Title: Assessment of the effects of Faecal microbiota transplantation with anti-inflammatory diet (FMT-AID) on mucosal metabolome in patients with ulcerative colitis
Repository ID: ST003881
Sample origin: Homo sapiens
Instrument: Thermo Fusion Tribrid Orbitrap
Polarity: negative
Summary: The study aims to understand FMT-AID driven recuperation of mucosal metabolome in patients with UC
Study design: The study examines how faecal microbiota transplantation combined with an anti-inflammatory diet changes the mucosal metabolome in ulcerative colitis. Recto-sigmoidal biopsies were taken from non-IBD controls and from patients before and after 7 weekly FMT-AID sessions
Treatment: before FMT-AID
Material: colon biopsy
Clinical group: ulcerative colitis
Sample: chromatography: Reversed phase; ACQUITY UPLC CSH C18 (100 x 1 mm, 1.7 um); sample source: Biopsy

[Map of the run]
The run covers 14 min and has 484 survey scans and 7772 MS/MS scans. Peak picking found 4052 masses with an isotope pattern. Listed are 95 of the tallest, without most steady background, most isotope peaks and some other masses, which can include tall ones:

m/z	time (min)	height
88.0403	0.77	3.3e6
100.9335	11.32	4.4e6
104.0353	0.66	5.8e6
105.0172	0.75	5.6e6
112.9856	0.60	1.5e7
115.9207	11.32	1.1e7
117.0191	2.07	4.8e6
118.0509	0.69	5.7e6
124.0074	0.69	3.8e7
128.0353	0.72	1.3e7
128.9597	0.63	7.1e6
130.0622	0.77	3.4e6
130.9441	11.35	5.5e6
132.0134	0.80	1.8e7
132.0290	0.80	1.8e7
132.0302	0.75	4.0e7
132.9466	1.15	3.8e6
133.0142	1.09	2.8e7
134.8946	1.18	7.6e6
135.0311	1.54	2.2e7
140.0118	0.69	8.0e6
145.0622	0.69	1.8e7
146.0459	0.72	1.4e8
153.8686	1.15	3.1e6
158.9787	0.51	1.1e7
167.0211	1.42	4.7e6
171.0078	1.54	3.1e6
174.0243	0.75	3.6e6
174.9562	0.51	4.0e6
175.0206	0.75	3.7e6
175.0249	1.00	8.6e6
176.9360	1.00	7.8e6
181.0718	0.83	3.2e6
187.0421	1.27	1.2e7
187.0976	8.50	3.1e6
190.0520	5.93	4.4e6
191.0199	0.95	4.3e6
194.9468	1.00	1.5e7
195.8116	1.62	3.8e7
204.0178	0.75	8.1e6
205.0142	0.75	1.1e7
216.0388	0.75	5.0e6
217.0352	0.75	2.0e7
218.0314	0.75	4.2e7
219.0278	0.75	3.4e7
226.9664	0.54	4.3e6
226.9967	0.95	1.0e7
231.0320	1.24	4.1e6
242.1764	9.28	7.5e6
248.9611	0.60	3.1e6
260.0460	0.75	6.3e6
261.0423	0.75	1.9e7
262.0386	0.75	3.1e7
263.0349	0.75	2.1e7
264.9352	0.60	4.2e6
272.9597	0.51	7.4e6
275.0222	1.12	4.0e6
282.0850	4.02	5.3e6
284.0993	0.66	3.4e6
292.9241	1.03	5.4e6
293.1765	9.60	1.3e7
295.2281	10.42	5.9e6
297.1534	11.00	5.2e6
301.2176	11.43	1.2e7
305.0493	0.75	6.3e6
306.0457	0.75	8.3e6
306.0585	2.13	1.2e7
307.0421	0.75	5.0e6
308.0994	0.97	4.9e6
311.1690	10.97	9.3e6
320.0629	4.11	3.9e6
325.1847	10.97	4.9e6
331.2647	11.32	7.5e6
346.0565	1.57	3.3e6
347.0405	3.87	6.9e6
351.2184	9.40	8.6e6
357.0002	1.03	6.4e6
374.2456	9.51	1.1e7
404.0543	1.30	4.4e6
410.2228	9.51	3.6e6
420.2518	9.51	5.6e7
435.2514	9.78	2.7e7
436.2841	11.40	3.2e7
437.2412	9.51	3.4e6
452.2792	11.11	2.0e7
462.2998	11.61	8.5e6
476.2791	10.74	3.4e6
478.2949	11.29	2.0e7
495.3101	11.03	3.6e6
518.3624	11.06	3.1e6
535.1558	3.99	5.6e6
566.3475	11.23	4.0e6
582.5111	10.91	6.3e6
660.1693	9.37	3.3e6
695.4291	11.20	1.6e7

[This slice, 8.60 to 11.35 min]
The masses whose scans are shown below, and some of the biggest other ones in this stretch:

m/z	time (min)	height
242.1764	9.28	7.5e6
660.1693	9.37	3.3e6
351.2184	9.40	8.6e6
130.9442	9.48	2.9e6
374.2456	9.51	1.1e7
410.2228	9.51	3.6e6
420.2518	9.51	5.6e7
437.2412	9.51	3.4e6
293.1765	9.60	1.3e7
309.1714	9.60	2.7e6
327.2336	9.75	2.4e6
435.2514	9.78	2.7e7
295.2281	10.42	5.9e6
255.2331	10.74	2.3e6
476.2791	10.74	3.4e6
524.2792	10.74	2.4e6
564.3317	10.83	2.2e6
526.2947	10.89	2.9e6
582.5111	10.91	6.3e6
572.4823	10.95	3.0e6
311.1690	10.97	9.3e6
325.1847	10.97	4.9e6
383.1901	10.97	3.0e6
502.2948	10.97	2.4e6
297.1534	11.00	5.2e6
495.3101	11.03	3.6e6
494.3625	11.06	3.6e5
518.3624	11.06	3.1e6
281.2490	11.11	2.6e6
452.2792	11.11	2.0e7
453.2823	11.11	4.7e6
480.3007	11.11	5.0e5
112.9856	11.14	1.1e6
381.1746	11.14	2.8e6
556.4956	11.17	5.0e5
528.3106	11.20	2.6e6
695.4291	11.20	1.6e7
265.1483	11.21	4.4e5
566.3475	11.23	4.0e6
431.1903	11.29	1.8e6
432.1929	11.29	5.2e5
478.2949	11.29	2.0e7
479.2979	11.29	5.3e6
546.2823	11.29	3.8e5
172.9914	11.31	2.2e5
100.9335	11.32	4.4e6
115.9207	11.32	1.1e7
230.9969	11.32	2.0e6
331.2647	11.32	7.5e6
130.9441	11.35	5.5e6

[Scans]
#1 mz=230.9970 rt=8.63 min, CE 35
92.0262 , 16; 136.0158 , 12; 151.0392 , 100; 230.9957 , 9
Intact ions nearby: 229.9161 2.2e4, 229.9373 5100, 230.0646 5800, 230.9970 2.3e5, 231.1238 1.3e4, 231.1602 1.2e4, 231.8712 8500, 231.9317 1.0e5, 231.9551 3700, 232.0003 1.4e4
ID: C8H7O6S-; most likely C8H8O6S as [M-H]-. No structure assigned. Estimated probability 1.00.
Peak formulas, by exact mass: 92.0262 = C6H4O-•; 136.0158 = C7H4O3-•; 151.0392 = C8H7O3- (SO3 lost); 230.9957 = C8H7O6S- precursor
Possible structures for C8H8O6S [M-H]- (probability): methyl-4-hydroxybenzoate O-sulfate, COC(=O)c1ccc(OS(=O)(=O)O)cc1: 0.49; Vanillin-4-sulfate, COc1cc(C=O)ccc1OS(=O)(=O)O: 0.04; COC(=O)c1cccc(OS(=O)(=O)O)c1 (in silico): 0.03; not listed: 0.44

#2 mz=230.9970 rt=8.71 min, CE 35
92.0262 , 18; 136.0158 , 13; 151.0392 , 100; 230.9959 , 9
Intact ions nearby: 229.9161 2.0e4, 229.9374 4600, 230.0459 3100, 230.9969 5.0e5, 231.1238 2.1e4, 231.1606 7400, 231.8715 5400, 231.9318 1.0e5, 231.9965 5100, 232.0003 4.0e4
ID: C8H7O6S-; most likely C8H8O6S as [M-H]-. No structure assigned. Estimated probability 1.00.
Peak formulas, by exact mass: 92.0262 = C6H4O-•; 136.0158 = C7H4O3-•; 151.0392 = C8H7O3- (SO3 lost); 230.9959 = C8H7O6S- precursor
Possible structures for C8H8O6S [M-H]- (probability): methyl-4-hydroxybenzoate O-sulfate, COC(=O)c1ccc(OS(=O)(=O)O)cc1: 0.49; Vanillin-4-sulfate, COc1cc(C=O)ccc1OS(=O)(=O)O: 0.04; COC(=O)c1cccc(OS(=O)(=O)O)c1 (in silico): 0.03; not listed: 0.44

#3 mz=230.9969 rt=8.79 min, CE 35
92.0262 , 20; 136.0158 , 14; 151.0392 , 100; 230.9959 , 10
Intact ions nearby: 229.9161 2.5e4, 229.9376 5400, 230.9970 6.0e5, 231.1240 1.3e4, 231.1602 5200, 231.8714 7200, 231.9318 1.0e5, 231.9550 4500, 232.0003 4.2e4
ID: C8H7O6S-; most likely C8H8O6S as [M-H]-. No structure assigned. Estimated probability 1.00.
Peak formulas, by exact mass: 92.0262 = C6H4O-•; 136.0158 = C7H4O3-•; 151.0392 = C8H7O3- (SO3 lost); 230.9959 = C8H7O6S- precursor
Possible structures for C8H8O6S [M-H]- (probability): methyl-4-hydroxybenzoate O-sulfate, COC(=O)c1ccc(OS(=O)(=O)O)cc1: 0.49; Vanillin-4-sulfate, COc1cc(C=O)ccc1OS(=O)(=O)O: 0.04; COC(=O)c1cccc(OS(=O)(=O)O)c1 (in silico): 0.03; not listed: 0.44

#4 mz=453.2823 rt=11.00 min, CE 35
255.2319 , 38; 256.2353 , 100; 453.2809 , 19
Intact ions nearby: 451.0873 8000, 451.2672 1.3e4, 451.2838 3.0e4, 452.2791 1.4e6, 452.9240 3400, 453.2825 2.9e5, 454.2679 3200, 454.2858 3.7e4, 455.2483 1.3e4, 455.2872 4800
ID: Ion formula C21H43NO7P-; adduct and structure open. The selected precursor is its M+1 isotope peak.

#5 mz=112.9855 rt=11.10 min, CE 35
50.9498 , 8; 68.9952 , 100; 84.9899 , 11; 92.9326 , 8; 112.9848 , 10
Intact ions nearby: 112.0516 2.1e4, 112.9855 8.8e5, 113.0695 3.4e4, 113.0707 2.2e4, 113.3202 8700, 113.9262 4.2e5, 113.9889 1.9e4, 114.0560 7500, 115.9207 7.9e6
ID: C2F3O2-; most likely C2HF3O2 as [M-H]-. No structure assigned. Estimated probability 0.91. Class: Carboxylic acids and derivatives. A better scan would help confirm this.
Peak formulas, by exact mass: 68.9952 = CF3- (CO2 lost); 84.9899 = CF3O- (CO lost); 112.9848 = C2F3O2- precursor
Possible structures for C2HF3O2 [M-H]- (probability): Trifluoroacetic acid, O=C(O)C(F)(F)F: 0.37; 2,2-difluoro-2-hydroxyacetyl fluoride, O=C(F)C(O)(F)F: 0.20; not listed: 0.43

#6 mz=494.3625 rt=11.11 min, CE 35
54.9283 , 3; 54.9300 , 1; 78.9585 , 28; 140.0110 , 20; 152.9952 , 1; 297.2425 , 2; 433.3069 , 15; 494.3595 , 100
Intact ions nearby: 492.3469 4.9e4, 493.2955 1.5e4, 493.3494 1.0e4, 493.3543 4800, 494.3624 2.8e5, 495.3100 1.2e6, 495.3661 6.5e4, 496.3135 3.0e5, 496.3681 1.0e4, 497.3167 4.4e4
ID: C25H53NO6P-; most likely C25H54NO6P as [M-H]-. No structure assigned. Estimated probability 0.97.
Peak formulas, by exact mass: 78.9585 = O3P-; 140.0110 = C2H7NO4P-; 152.9952 = C3H6O5P-; 297.2425 = C18H33O3-; 433.3069 = C23H46O5P- (C2H7NO lost); 494.3595 = C25H53NO6P- precursor

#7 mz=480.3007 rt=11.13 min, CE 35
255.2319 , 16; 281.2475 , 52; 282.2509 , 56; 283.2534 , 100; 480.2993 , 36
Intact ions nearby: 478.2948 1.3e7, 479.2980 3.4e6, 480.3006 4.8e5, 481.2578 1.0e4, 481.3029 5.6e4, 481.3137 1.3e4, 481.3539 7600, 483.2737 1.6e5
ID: Ion formula C23H45NO7P-; adduct and structure open. The selected precursor is its M+2 isotope peak.

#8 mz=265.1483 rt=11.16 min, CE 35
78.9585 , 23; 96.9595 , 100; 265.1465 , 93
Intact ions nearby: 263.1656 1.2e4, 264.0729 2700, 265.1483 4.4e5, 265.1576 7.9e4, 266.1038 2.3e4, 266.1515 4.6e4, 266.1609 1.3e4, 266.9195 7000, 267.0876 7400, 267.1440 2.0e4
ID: [M-H]- of C12H26O4S; probably Dodecyl sulfate, CCCCCCCCCCCCOS(=O)(=O)O or a near isomer. Estimated probability 0.90. Class: Organic sulfuric acids and derivatives.
Peak formulas, by exact mass: 96.9595 = HO4S-; 265.1465 = C12H25O4S- precursor

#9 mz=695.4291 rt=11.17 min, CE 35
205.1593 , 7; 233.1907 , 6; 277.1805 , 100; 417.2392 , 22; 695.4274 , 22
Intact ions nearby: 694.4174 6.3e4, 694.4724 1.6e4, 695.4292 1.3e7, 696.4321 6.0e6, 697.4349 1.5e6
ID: Ion formula C40H59N2O8-; adduct and structure open. Estimated probability 1.00. Class: Carboxylic acids and derivatives.
Peak formulas, by exact mass: 205.1593 = C14H21O-; 233.1907 = C16H25O-; 277.1805 = C17H25O3-; 695.4274 = C40H59N2O8- precursor

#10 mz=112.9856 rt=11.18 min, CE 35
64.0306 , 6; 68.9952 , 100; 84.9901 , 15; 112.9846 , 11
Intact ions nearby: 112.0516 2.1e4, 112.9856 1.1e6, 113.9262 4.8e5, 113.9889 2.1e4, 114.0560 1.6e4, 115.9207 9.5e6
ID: [M-H]- of C2HF3O2; best candidate, uncertain: Trifluoroacetic acid, O=C(O)C(F)(F)F. Estimated probability 0.51. Class: Carboxylic acids and derivatives.
Peak formulas, by exact mass: 68.9952 = CF3- (CO2 lost); 84.9901 = CF3O- (CO lost); 112.9846 = C2F3O2- precursor
Possible structures for C2HF3O2 [M-H]- (probability): Trifluoroacetic acid, O=C(O)C(F)(F)F: 0.51; 2,2-difluoro-2-hydroxyacetyl fluoride, O=C(F)C(O)(F)F: 0.21; not listed: 0.28

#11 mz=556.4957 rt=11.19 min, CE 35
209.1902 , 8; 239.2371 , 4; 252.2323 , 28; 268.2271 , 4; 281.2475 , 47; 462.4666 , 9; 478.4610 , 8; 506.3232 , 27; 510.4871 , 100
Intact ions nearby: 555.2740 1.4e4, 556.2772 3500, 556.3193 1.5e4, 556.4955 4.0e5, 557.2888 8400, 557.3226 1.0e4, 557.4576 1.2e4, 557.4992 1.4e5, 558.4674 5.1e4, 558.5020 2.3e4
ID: Ion formula C33H66NO5-; adduct and structure open. Estimated probability 1.00. Class: Sphingolipids.
Peak formulas, by exact mass: 209.1902 = C14H25O-; 239.2371 = C16H31O-; 252.2323 = C16H30NO-; 268.2271 = C16H30NO2-; 281.2475 = C18H33O2-; 462.4666 = C31H60NO- (C2H6O4 lost); 478.4610 = C31H60NO2- (C2H6O3 lost); 510.4871 = C32H64NO3- (CH2O2 lost)

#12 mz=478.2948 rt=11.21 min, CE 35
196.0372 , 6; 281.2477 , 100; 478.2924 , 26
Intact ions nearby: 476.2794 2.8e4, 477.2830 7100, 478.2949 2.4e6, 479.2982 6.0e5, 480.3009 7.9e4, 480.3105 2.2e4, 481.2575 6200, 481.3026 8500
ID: Level 3: LPE 18:1 | C23H46NO7P | [M-H]-.
Peak formulas, by exact mass: 196.0372 = C5H11NO5P-; 281.2477 = C18H33O2-; 478.2924 = C23H45NO7P- precursor

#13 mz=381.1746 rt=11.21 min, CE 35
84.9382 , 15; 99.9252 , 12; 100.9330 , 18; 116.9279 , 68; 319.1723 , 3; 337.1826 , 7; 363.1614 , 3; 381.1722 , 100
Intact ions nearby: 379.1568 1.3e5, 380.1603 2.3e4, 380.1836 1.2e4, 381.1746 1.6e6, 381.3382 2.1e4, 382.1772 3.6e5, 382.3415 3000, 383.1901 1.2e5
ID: Likely chromium adduct ion: CrC18H33O5-. Estimated probability 0.50.

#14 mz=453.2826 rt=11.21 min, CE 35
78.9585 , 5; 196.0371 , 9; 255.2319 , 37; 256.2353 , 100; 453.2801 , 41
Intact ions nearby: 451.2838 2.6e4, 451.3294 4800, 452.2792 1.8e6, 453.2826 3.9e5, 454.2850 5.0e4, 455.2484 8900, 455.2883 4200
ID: Ion formula C21H43NO7P-; adduct and structure open. The selected precursor is its M+1 isotope peak.

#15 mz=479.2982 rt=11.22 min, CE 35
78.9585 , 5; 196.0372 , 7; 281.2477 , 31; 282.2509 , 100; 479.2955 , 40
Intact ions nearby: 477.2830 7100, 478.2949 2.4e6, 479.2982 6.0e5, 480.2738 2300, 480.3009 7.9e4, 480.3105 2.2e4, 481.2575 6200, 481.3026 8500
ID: Ion formula C23H45NO7P-; adduct and structure open. The selected precursor is its M+1 isotope peak.

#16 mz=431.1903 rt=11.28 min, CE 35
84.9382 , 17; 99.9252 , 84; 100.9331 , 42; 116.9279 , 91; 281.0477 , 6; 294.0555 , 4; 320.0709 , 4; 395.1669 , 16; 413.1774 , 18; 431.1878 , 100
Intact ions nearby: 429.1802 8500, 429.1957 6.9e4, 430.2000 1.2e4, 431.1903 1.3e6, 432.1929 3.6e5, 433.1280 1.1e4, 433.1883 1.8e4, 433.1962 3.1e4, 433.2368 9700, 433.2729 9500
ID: Mass differences fit H2O to 413.1774, 2 H2O to 395.1669. No formula scored well. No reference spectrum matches.

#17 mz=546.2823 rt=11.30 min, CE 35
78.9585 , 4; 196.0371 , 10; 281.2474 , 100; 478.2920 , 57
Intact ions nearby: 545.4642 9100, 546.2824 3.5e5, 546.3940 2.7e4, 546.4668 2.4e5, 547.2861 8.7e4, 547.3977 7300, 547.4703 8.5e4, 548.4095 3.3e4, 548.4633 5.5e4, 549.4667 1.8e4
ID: Elutes with scan 12, and together they fit one molecule, C23H46NO7P, as [M-H]- there and [M-H+HCOONa]- here. That would make the ion C24H46NNaO9P-.
Peak formulas, by exact mass: 78.9585 = O3P-; 281.2474 = C18H33O2-; 478.2920 = C23H45NO7P- (CHNaO2 lost)

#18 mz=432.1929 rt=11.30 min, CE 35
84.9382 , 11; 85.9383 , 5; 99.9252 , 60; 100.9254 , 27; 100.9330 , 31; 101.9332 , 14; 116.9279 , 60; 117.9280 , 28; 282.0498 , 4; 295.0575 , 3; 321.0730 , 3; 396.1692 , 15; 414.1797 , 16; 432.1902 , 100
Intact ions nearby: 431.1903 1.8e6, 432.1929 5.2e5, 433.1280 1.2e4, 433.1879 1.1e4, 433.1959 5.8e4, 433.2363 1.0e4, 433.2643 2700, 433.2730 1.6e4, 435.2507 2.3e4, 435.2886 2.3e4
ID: Mass differences fit H2O to 414.1797, 2 H2O to 396.1692. No formula scored well. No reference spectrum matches.

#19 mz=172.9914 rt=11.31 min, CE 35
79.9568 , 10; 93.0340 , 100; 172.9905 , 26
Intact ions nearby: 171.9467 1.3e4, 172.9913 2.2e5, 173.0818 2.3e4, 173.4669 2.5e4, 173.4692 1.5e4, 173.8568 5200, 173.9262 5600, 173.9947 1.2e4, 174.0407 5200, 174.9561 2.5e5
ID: [M-H]- of C6H6O4S; a weak lead is Phenylsulfate, O=S(=O)(O)Oc1ccccc1 or something close to it. Estimated probability 0.64. Class: Organic sulfuric acids and derivatives.
Peak formulas, by exact mass: 93.0340 = C6H5O- (SO3 lost); 172.9905 = C6H5O4S- precursor
Possible structures for C6H6O4S [M-H]- (probability): Phenylsulfate, O=S(=O)(O)Oc1ccccc1: 0.45; not listed: 0.55

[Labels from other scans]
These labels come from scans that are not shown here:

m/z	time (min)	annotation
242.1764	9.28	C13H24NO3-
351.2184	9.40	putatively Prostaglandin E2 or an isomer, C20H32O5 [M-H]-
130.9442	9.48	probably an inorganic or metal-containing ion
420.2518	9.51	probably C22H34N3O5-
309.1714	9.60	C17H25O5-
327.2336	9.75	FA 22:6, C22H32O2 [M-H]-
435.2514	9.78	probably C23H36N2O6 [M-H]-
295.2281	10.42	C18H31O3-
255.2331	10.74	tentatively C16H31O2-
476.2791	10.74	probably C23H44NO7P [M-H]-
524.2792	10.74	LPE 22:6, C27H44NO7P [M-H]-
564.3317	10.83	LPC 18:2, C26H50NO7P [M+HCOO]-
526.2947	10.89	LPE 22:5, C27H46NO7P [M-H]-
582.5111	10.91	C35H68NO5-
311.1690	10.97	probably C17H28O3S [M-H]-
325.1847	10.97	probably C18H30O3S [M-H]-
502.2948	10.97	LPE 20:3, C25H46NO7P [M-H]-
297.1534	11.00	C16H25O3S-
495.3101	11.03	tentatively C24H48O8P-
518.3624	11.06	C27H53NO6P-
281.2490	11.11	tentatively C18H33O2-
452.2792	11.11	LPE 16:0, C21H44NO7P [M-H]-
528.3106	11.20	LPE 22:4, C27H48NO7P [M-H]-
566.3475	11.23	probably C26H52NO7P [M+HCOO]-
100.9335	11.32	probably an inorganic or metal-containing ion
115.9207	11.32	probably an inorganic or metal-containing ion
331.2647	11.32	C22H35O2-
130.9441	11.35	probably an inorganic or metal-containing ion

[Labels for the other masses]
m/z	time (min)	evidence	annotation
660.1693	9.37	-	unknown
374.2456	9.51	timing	probably [M-H]- of the molecule that gives 420.2518 (C21H33N3O3)
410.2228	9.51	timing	probably [M+Cl]- of the molecule that gives 420.2518 (C21H33N3O3)
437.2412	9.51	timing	probably [M+NO3]- of the molecule that gives 420.2518 (C21H33N3O3)
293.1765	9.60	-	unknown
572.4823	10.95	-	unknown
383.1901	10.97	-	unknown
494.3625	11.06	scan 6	probably C25H54NO6P [M-H]-
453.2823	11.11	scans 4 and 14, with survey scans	probably an isotope peak of 452.2792
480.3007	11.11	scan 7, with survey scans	probably an isotope peak of 478.2948
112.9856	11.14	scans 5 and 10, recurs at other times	tentatively Trifluoroacetic acid, C2HF3O2 [M-H]-, usually a lab contaminant (perhaps background, or a peak's tail)
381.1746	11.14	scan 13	probably a chromium adduct ion
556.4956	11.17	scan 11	C33H66NO5-
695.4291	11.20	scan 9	C40H59N2O8-
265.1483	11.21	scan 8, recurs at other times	likely Dodecyl sulfate or an isomer, C12H26O4S [M-H]-, usually a lab contaminant (perhaps background, or a peak's tail)
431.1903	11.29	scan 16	unknown
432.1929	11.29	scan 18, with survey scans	probably an isotope peak of 431.1903
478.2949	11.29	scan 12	LPE 18:1, C23H46NO7P [M-H]-
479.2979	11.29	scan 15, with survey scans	probably an isotope peak of 478.2949
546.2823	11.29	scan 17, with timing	probably [M-H+HCOONa]- of the molecule that gives 478.2949 (LPE 18:1)
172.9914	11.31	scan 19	tentatively Phenylsulfate or an isomer, C6H6O4S [M-H]-
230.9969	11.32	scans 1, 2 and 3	probably C8H8O6S [M-H]-

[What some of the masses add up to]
- At 9.51 min, 4 masses probably come from one molecule, C21H33N3O3: 420.2518 [M+HCOO]-, 374.2456 [M-H]-, 410.2228 [M+Cl]- and 437.2412 [M+NO3]-.
- At 11.29 min, 2 masses probably come from one molecule, LPE 18:1 (C23H46NO7P): 478.2949 [M-H]- and 546.2823 [M-H+HCOONa]-.